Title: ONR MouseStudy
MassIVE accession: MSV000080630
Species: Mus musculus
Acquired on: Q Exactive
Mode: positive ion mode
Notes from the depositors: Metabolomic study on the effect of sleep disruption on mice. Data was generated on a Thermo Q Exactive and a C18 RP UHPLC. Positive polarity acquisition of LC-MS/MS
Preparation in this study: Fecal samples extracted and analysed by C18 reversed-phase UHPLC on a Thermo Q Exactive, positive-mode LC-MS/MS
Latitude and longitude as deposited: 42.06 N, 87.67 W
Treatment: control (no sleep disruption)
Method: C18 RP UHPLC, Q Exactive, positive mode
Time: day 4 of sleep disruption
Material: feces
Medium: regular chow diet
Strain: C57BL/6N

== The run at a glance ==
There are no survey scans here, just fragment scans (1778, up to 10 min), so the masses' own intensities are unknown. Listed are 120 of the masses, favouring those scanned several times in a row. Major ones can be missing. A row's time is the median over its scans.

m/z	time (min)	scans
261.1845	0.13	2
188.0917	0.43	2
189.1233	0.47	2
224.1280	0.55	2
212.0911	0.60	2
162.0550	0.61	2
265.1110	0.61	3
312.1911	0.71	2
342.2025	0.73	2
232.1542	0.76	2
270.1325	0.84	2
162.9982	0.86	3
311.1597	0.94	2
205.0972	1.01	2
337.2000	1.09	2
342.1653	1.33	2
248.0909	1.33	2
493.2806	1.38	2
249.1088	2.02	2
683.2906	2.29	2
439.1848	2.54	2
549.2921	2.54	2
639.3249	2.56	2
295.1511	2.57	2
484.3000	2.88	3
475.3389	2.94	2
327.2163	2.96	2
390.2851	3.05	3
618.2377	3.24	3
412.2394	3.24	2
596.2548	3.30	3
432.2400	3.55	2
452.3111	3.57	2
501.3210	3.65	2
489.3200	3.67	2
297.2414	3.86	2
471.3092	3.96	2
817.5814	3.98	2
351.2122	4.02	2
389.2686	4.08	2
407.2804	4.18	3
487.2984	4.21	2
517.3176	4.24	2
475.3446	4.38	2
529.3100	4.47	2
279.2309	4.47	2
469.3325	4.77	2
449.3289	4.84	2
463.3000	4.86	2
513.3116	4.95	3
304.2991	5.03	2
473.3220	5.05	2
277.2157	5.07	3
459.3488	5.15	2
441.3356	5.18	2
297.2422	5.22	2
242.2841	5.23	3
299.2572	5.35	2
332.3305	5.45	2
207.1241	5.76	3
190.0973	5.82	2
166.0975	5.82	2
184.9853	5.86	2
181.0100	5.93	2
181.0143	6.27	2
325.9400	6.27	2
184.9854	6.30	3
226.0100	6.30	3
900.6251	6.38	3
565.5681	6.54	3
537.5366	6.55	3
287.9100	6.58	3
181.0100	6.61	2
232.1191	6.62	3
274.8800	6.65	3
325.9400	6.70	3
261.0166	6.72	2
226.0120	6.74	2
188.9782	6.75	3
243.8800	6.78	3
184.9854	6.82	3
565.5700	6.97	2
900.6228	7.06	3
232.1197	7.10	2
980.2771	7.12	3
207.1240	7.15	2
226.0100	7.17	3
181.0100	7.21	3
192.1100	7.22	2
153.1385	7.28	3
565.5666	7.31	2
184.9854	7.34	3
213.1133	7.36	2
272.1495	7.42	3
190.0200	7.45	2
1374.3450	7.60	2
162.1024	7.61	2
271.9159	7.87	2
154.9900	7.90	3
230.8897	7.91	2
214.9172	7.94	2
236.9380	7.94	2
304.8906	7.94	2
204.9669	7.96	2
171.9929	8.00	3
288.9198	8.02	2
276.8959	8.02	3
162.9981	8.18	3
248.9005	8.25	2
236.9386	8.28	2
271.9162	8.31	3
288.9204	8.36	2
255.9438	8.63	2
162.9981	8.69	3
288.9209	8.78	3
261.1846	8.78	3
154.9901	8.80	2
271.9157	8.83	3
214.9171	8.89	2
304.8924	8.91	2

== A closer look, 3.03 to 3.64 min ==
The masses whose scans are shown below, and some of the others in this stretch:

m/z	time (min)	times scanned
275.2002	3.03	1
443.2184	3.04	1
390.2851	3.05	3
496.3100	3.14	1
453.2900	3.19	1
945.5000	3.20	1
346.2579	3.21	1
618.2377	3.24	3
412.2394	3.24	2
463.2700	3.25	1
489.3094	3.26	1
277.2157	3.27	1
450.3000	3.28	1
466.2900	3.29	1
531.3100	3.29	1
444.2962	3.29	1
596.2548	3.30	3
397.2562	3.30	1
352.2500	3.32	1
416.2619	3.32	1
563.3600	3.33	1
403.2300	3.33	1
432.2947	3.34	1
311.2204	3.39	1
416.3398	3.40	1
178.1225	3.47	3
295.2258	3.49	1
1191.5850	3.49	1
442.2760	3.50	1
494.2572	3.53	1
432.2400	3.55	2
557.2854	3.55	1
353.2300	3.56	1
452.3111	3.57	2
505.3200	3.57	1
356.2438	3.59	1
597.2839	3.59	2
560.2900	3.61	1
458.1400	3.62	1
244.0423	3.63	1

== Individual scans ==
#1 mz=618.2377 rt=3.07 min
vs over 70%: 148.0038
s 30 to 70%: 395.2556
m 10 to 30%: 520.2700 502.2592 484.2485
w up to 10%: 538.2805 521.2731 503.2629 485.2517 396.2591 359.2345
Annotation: [M+Na]+ of C26H45NO10S2; a weak lead is 3-Sulfocholyltaurine, CC(CCC(=O)NCCS(=O)(=O)O)C1CCC2C3C(O)CC4CC(OS(=O)(=O)O)CCC4(C)C3CC(O)C12C or something close to it. Estimated probability 0.52. Likely class: Steroids and steroid derivatives.
Ranked candidates for C26H45NO10S2 [M+Na]+: 3-Sulfocholyltaurine, CC(CCC(=O)NCCS(=O)(=O)O)C1CCC2C3C(O)CC4CC(OS(=O)(=O)O)CCC4(C)C3CC(O)C12C, p=14%; CC(CCC(=O)NCCS(=O)(=O)O)C1CCC2C3C(OS(=O)(=O)O)CC4CC(O)CCC4(C)C3CC(O)C12C, p=9%; CC(CCC(=O)NCCS(=O)(=O)O)C1CCC2C3C(OS(=O)(=O)O)C(O)C4CC(O)CCC4(C)C3CCC12C, p=7%; other, p=70%
Assigned peaks: 538.2805 = C26H45NNaO7S+ (loss of SO3); 520.2700 = C26H43NNaO6S+ (loss of H2O4S)

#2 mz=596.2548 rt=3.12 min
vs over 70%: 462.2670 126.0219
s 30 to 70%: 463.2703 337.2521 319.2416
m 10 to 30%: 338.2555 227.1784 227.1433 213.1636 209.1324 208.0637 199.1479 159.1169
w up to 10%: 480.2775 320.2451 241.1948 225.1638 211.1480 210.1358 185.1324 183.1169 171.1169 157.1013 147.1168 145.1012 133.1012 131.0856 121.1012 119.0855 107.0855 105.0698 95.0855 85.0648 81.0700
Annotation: Appears at about the same time as scan 1, and together they fit one molecule, C26H45NO10S2, as [M+Na]+ there and [M+H]+ here. [M+H]+ of C26H45NO10S2; a weak lead is 3-Sulfocholyltaurine, CC(CCC(=O)NCCS(=O)(=O)O)C1CCC2C3C(O)CC4CC(OS(=O)(=O)O)CCC4(C)C3CC(O)C12C or something close to it. Estimated probability 0.52. Likely class: Steroids and steroid derivatives.
Ranked candidates for C26H45NO10S2 [M+H]+: 3-Sulfocholyltaurine, CC(CCC(=O)NCCS(=O)(=O)O)C1CCC2C3C(O)CC4CC(OS(=O)(=O)O)CCC4(C)C3CC(O)C12C, p=40%; CC(CCC(=O)NCCS(=O)(=O)O)C1CCC2C3C(OS(=O)(=O)O)CC4CC(O)CCC4(C)C3CC(O)C12C, p=13%; CC(CCC(=O)NCCS(=O)(=O)O)C1CCC2C3C(OS(=O)(=O)O)C(O)C4CC(O)CCC4(C)C3CCC12C, p=6%; other, p=41%
Assigned peaks: 480.2775 = C22H42NO10+ (loss of C4H4S2); 462.2670 = C22H40NO9+ (loss of C4H6OS2); 337.2521 = C24H33O+; 319.2416 = C24H31+; 241.1948 = C18H25+; 227.1784 = C17H23+; 227.1433 = C16H19O+; 225.1638 = C17H21+; 213.1636 = C16H21+; 211.1480 = C16H19+; 209.1324 = C16H17+; 208.0637 = C7H14NO4S+; 199.1479 = C15H19+; 185.1324 = C14H17+; 183.1169 = C14H15+; 171.1169 = C13H15+; 159.1169 = C12H15+; 157.1013 = C12H13+; 147.1168 = C11H15+; 145.1012 = C11H13+; 133.1012 = C10H13+; 131.0856 = C10H11+; 126.0219 = C2H8NO3S+; 119.0855 = C9H11+; 107.0855 = C8H11+; 105.0698 = C8H9+; 95.0855 = C7H11+; 85.0648 = C5H9O+; 81.0700 = C6H9+

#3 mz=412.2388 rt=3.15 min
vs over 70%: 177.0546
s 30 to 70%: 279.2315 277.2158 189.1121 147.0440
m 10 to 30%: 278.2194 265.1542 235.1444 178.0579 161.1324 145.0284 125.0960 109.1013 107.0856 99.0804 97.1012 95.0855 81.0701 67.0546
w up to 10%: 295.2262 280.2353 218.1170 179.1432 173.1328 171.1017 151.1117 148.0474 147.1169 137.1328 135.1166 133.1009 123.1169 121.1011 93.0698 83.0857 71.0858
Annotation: Best ion formula, uncertain: C18H38NO7S+. This scan alone may not settle the call. Estimated probability 0.54.
Assigned peaks: 218.1170 = C13H16NO2+; 189.1121 = C9H17O4+; 179.1432 = C12H19O+; 177.0546 = C10H9O3+; 173.1328 = C13H17+; 171.1017 = C9H15O3+; 161.1324 = C12H17+; 151.1117 = C10H15O+; 147.1169 = C11H15+; 147.0440 = C9H7O2+; 145.0284 = C9H5O2+; 137.1328 = C10H17+; 135.1166 = C10H15+; 133.1009 = C10H13+; 125.0960 = C8H13O+; 123.1169 = C9H15+; 109.1013 = C8H13+; 107.0856 = C8H11+; 99.0804 = C6H11O+; 97.1012 = C7H13+; 95.0855 = C7H11+; 93.0698 = C7H9+; 83.0857 = C6H11+; 81.0701 = C6H9+; 71.0858 = C5H11+; 67.0546 = C5H7+

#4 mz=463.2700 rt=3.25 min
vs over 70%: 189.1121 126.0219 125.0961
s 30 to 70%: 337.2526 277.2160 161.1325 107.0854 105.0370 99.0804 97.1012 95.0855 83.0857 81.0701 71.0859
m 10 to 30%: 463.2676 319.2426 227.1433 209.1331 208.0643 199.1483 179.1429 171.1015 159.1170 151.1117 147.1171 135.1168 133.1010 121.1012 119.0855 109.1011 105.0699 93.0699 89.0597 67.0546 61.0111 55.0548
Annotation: Low-mass fragments fit 161.1325 C12H17+, 159.1170 C12H15+, 147.1171 C11H15+, 135.1168 C10H15+, 133.1010 C10H13+, 119.0855 C9H11+, 109.1011 C8H13+, 107.0854 C8H11+, 105.0699 C8H9+, 97.1012 C7H13+, 95.0855 C7H11+, 93.0699 C7H9+, 89.0597 C4H9O2+, 83.0857 C6H11+, 81.0701 C6H9+, 71.0859 C5H11+, 67.0546 C5H7+, 55.0548 C4H7+. Often a marker: 89.0597 (polyethylene glycol unit); isomers are possible.

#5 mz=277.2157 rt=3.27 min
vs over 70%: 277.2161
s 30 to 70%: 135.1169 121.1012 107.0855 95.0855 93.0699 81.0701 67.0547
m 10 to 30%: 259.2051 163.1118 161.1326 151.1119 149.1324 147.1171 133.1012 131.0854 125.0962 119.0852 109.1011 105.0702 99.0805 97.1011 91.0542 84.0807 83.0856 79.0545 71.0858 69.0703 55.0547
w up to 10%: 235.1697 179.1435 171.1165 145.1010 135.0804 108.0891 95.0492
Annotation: Lipid FA 18:4 (C18H28O2, [M+H]+), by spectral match. (fatty acid).
Assigned peaks: 277.2161 = C18H29O2+ precursor; 259.2051 = C18H27O+ (loss of H2O); 161.1326 = C12H17+ (loss of C6H12O2); 151.1119 = C10H15O+ (loss of C8H14O); 149.1324 = C11H17+ (loss of C7H12O2); 147.1171 = C11H15+ (loss of C7H14O2); 145.1010 = C11H13+ (loss of C7H16O2); 135.1169 = C10H15+ (loss of C8H14O2); 135.0804 = C9H11O+ (loss of C9H18O); 133.1012 = C10H13+ (loss of C8H16O2); 131.0854 = C10H11+ (loss of C8H18O2); 125.0962 = C8H13O+ (loss of C10H16O); 119.0852 = C9H11+ (loss of C9H18O2); 109.1011 = C8H13+ (loss of C10H16O2); 107.0855 = C8H11+ (loss of C10H18O2); 105.0702 = C8H9+ (loss of C10H20O2); 97.1011 = C7H13+ (loss of C11H16O2); 95.0855 = C7H11+ (loss of C11H18O2); 95.0492 = C6H7O+ (loss of C12H22O); 93.0699 = C7H9+ (loss of C11H20O2); 91.0542 = C7H7+ (loss of C11H22O2); 83.0856 = C6H11+ (loss of C12H18O2); 81.0701 = C6H9+ (loss of C12H20O2); 79.0545 = C6H7+ (loss of C12H22O2); 71.0858 = C5H11+; 69.0703 = C5H9+; 67.0547 = C5H7+; 55.0547 = C4H7+

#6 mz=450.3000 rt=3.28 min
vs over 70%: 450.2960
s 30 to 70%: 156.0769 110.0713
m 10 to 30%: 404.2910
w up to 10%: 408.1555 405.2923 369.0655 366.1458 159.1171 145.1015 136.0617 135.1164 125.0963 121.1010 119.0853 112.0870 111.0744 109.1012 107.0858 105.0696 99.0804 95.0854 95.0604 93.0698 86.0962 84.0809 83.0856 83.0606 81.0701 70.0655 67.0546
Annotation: Low-mass fragments fit 109.1012 C8H13+, 107.0858 C8H11+, 95.0854 C7H11+, 95.0604 C5H7N2+, 86.0962 C5H12N+, 84.0809 C5H10N+, 83.0606 C4H7N2+, 81.0701 C6H9+, 70.0655 C4H8N+.

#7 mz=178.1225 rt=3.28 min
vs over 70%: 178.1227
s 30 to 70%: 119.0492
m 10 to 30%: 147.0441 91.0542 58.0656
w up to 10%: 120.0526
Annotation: Likely formula C11H16NO ([M]+, ion C11H16NO+). Estimated probability 0.72.
Ranked candidates for C11H16NO [M]+: (2-formylphenyl)methyl-trimethylazanium, C[N+](C)(C)Cc1ccccc1C=O, p=31%; trimethyl(phenacyl)azanium, C[N+](C)(C)CC(=O)c1ccccc1, p=18%; (3-formylphenyl)methyl-trimethylazanium, C[N+](C)(C)Cc1cccc(C=O)c1, p=11%; other, p=40%
Assigned peaks: 178.1227 = C11H16NO+ precursor; 119.0492 = C8H7O+ (loss of C3H9N); 91.0542 = C7H7+ (loss of C4H9NO); 58.0656 = C3H8N+ (loss of C8H8O)

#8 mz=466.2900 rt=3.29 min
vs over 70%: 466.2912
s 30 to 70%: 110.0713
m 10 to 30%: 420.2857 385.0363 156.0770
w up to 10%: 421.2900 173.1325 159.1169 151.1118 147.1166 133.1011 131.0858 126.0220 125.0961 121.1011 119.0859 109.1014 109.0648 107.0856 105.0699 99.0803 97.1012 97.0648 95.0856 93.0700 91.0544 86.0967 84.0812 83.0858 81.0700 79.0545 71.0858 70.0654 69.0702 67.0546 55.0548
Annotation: Neutral losses: CH2O2 to 420.2857. Candidate ion formulas, none certain: C24H40N3O6+, score 0.61. The first would be C24H39N3O6 as [M+H]+. If C24H40N3O6+: assigned ions: 420.2857 C23H38N3O4+, 173.1325 C13H17+, 159.1169 C12H15+, 156.0770 C6H10N3O2+, 151.1118 C10H15O+, 147.1166 C11H15+, 133.1011 C10H13+, 131.0858 C10H11+, 125.0961 C8H13O+, 119.0859 C9H11+, 110.0713 C5H8N3+, 109.1014 C8H13+, 109.0648 C7H9O+, 107.0856 C8H11+, 105.0699 C8H9+, 99.0803 C6H11O+, 97.1012 C7H13+, 97.0648 C6H9O+, 95.0856 C7H11+, 93.0700 C7H9+, 91.0544 C7H7+, 86.0967 C5H12N+, 84.0812 C5H10N+, 83.0858 C6H11+, 81.0700 C6H9+, 79.0545 C6H7+, 71.0858 C5H11+, 70.0654 C4H8N+, 69.0702 C5H9+, 67.0546 C5H7+, 55.0548 C4H7+.

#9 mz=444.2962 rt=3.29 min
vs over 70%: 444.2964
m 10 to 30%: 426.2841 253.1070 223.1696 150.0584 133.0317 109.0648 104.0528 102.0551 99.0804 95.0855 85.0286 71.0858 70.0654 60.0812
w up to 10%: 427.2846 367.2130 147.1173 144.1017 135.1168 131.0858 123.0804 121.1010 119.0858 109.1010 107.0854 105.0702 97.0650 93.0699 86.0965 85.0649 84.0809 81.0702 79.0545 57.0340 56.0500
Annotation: Likely formula C23H41NO7 ([M+H]+, ion C23H42NO7+). This scan alone may not settle the call. Estimated probability 0.72.
Assigned peaks: 444.2964 = C23H42NO7+ precursor; 426.2841 = C23H40NO6+ (loss of H2O); 367.2130 = C20H31O6+; 223.1696 = C14H23O2+; 147.1173 = C11H15+; 144.1017 = C7H14NO2+; 135.1168 = C10H15+; 131.0858 = C10H11+; 123.0804 = C8H11O+; 119.0858 = C9H11+; 109.1010 = C8H13+; 109.0648 = C7H9O+; 107.0854 = C8H11+; 105.0702 = C8H9+; 102.0551 = C4H8NO2+; 99.0804 = C6H11O+; 97.0650 = C6H9O+; 95.0855 = C7H11+; 93.0699 = C7H9+; 86.0965 = C5H12N+; 85.0649 = C5H9O+; 85.0286 = C4H5O2+; 84.0809 = C5H10N+; 81.0702 = C6H9+; 79.0545 = C6H7+; 71.0858 = C5H11+; 70.0654 = C4H8N+; 60.0812 = C3H10N+; 57.0340 = C3H5O+; 56.0500 = C3H6N+

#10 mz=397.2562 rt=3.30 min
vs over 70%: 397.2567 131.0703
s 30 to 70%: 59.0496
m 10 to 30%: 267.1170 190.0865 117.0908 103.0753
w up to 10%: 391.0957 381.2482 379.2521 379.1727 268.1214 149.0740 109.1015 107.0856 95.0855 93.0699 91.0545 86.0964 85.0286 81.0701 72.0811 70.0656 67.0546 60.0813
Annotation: Low-mass fragments fit 95.0855 C7H11+, 91.0545 C7H7+, 86.0964 C5H12N+, 85.0286 C4H5O2+, 81.0701 C6H9+, 59.0496 C3H7O+.

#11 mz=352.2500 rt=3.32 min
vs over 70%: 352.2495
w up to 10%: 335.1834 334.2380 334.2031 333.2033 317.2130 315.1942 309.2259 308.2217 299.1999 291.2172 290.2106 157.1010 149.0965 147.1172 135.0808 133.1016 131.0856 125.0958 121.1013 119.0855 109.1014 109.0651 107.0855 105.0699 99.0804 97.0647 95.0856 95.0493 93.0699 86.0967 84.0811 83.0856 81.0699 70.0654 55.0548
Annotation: Best ion formula, uncertain: C20H34NO4+. Estimated probability 0.59.
Assigned peaks: 352.2495 = C20H34NO4+ precursor; 334.2380 = C20H32NO3+ (loss of H2O); 317.2130 = C20H29O3+ (loss of H2O + NH3); 308.2217 = C18H30NO3+ (loss of C2H4O); 299.1999 = C20H27O2+ (loss of 2 H2O + NH3); 291.2172 = C18H29NO2+•; 290.2106 = C18H28NO2+ (loss of C2H6O2); 157.1010 = C12H13+; 149.0965 = C10H13O+; 147.1172 = C11H15+; 135.0808 = C9H11O+; 133.1016 = C10H13+; 131.0856 = C10H11+; 125.0958 = C8H13O+; 119.0855 = C9H11+; 109.1014 = C8H13+; 109.0651 = C7H9O+; 107.0855 = C8H11+; 105.0699 = C8H9+; 99.0804 = C6H11O+; 97.0647 = C6H9O+; 95.0856 = C7H11+; 95.0493 = C6H7O+; 93.0699 = C7H9+; 86.0967 = C5H12N+; 84.0811 = C5H10N+; 83.0856 = C6H11+; 81.0699 = C6H9+; 70.0654 = C4H8N+; 55.0548 = C4H7+

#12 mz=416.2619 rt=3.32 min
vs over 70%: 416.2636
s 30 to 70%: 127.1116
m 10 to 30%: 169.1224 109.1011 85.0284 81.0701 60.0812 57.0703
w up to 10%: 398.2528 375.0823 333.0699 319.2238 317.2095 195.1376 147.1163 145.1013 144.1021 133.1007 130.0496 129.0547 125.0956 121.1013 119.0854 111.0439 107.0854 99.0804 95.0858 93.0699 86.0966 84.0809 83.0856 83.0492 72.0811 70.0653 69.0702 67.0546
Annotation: Neutral losses: H2O to 398.2528. Candidate ion formulas, none certain: C21H38NO7+, score 0.75; C19H39NNaO7+, score 0.16. The first would be C21H37NO7 as [M+H]+. If C21H38NO7+: peaks explained: 398.2528 C21H36NO6+, 317.2095 C20H29O3+, 195.1376 C12H19O2+, 169.1224 C10H17O2+, 147.1163 C11H15+, 145.1013 C11H13+, 144.1021 C7H14NO2+, 133.1007 C10H13+, 130.0496 C5H8NO3+, 129.0547 C6H9O3+, 127.1116 C8H15O+, 125.0956 C8H13O+, 119.0854 C9H11+, 111.0439 C6H7O2+, 109.1011 C8H13+, 107.0854 C8H11+, 99.0804 C6H11O+, 95.0858 C7H11+, 93.0699 C7H9+, 86.0966 C5H12N+, 85.0284 C4H5O2+, 84.0809 C5H10N+, 83.0856 C6H11+, 83.0492 C5H7O+, 81.0701 C6H9+, 72.0811 C4H10N+, 70.0653 C4H8N+, 69.0702 C5H9+, 67.0546 C5H7+, 60.0812 C3H10N+, 57.0703 C4H9+.

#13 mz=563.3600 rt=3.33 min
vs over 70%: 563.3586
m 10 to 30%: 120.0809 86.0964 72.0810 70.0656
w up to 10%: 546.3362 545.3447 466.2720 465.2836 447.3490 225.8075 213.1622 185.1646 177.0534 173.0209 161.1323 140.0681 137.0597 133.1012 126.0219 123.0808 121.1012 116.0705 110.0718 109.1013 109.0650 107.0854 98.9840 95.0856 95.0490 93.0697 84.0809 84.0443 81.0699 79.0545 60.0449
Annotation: Low-mass fragments fit 161.1323 C12H17+, 133.1012 C10H13+, 120.0809 C8H10N+, 116.0705 C5H10NO2+, 109.1013 C8H13+, 107.0854 C8H11+, 95.0856 C7H11+, 93.0697 C7H9+, 86.0964 C5H12N+, 84.0809 C5H10N+, 84.0443 C4H6NO+, 81.0699 C6H9+, 79.0545 C6H7+, 72.0810 C4H10N+, 70.0656 C4H8N+, 60.0449 C2H6NO+. Often a marker: 120.0809 (phenylalanine immonium), 86.0964 (leucine or isoleucine immonium), 84.0809 (lysine or pipecolate immonium); isomers are possible. Candidate ion formulas, none certain: C33H47N4O4+, score 0.11.

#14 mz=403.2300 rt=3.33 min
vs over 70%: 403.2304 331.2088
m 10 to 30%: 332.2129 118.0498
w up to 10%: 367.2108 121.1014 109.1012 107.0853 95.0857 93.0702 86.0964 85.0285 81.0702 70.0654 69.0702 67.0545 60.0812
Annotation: Likely formula C18H36O8 ([M+Na]+, ion C18H36NaO8+). This scan alone may not settle the call. Estimated probability 0.89.
Ranked candidates for C18H36O8 [M+Na]+: CCC(C)COCCOCCOCCOCCOCCOCCC(=O)O, p=27%; CCCCCOCCOCCOCCOCCOCCOCCC(=O)O, p=24%; other, p=49%
Assigned peaks: 403.2304 = C18H36NaO8+ precursor; 331.2088 = C15H32NaO6+ (loss of C3H4O2); 109.1012 = C8H13+; 107.0853 = C8H11+; 95.0857 = C7H11+; 93.0702 = C7H9+; 85.0285 = C4H5O2+; 81.0702 = C6H9+; 69.0702 = C5H9+; 67.0545 = C5H7+

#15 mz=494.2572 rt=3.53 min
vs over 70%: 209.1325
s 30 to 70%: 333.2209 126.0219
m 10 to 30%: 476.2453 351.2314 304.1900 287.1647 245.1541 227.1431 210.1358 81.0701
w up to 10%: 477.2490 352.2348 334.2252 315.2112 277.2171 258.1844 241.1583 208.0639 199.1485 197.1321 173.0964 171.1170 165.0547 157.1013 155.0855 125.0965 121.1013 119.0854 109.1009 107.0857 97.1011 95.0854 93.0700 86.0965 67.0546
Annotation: Composition C26H40NO6S+; not identified further. Estimated probability 0.97. Likely class: Steroids and steroid derivatives.
Ranked candidates: CC(CCC(=O)NCCS(=O)(=O)O)C1CCC2C3C(O)CC4=CC(=O)CCC4(C)C3CC(O)C12C as [M+H-H2O]+ (in silico), p=12%; CC(CCC(=O)NCCS(=O)(=O)O)C1CCC2C3C=CC4=CC(=O)CCC4(C)C3CC(O)C12C as [M+H]+ (in silico), p=9%; other, p=79%
Assigned peaks: 476.2453 = C26H38NO5S+ (loss of H2O); 351.2314 = C24H31O2+; 333.2209 = C24H29O+; 315.2112 = C24H27+; 304.1900 = C18H26NO3+ (loss of C8H14O3S); 287.1647 = C18H23O3+; 277.2171 = C18H29O2+; 258.1844 = C17H24NO+; 245.1541 = C16H21O2+; 241.1583 = C17H21O+; 227.1431 = C16H19O+; 209.1325 = C16H17+; 208.0639 = C7H14NO4S+; 199.1485 = C15H19+; 197.1321 = C15H17+; 173.0964 = C12H13O+; 171.1170 = C13H15+; 165.0547 = C9H9O3+; 157.1013 = C12H13+; 155.0855 = C12H11+; 126.0219 = C2H8NO3S+; 125.0965 = C8H13O+; 119.0854 = C9H11+; 109.1009 = C8H13+; 107.0857 = C8H11+; 97.1011 = C7H13+; 95.0854 = C7H11+; 93.0700 = C7H9+; 86.0965 = C5H12N+; 81.0701 = C6H9+; 67.0546 = C5H7+

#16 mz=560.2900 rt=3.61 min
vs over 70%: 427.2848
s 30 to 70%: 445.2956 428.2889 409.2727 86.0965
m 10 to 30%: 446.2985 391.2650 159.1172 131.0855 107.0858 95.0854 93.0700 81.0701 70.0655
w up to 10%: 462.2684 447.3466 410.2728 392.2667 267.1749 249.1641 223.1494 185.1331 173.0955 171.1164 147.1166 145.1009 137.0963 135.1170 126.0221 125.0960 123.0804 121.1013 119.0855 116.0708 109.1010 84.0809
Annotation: Low-mass fragments fit 171.1164 C13H15+, 159.1172 C12H15+, 147.1166 C11H15+, 145.1009 C11H13+, 135.1170 C10H15+, 131.0855 C10H11+, 119.0855 C9H11+, 116.0708 C5H10NO2+, 109.1010 C8H13+, 107.0858 C8H11+, 95.0854 C7H11+, 93.0700 C7H9+, 86.0965 C5H12N+, 84.0809 C5H10N+, 81.0701 C6H9+, 70.0655 C4H8N+. Often a marker: 86.0965 (leucine or isoleucine immonium), 70.0655 (proline immonium); isomers are possible. Candidate ion formulas, none certain: C31H43KN3O4+, score 0.47.

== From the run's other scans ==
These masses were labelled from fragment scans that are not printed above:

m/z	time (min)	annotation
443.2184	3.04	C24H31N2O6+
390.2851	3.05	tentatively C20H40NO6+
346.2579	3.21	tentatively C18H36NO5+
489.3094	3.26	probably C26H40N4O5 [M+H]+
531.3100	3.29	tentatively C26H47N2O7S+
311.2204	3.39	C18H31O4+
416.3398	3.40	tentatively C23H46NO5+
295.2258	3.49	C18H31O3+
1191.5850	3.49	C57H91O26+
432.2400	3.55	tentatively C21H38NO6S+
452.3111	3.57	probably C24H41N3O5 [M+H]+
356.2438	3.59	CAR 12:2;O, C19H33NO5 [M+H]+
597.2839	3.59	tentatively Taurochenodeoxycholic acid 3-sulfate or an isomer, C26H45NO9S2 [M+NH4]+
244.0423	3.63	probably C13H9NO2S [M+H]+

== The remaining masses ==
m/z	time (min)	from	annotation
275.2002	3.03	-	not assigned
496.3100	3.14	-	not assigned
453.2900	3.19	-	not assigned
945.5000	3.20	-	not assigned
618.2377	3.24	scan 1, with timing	probably [M+Na]+ of the molecule that gives 596.2548 (tentatively 3-Sulfocholyltaurine or an isomer)
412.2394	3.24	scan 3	tentatively C18H38NO7S+
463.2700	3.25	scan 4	not assigned
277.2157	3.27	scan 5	putatively FA 18:4, C18H28O2 [M+H]+
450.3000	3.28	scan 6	not assigned
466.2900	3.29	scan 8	not assigned
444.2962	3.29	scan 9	probably C23H41NO7 [M+H]+
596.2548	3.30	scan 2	tentatively 3-Sulfocholyltaurine or an isomer, C26H45NO10S2 [M+H]+
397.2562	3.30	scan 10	not assigned
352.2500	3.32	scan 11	tentatively C20H34NO4+
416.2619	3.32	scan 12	not assigned
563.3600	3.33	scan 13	not assigned
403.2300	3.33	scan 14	probably C18H36O8 [M+Na]+
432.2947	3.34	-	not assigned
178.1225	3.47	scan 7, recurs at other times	probably C11H16NO [M]+ (perhaps background, or a peak's tail)
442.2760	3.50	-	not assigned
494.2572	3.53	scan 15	C26H40NO6S+
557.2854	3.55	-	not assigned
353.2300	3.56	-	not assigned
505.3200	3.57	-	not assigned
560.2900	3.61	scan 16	not assigned
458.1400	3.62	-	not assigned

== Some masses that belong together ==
- At 3.30 min, 2 masses probably come from one molecule, tentatively 3-Sulfocholyltaurine or an isomer (C26H45NO10S2): 596.2548 [M+H]+ and 618.2377 [M+Na]+.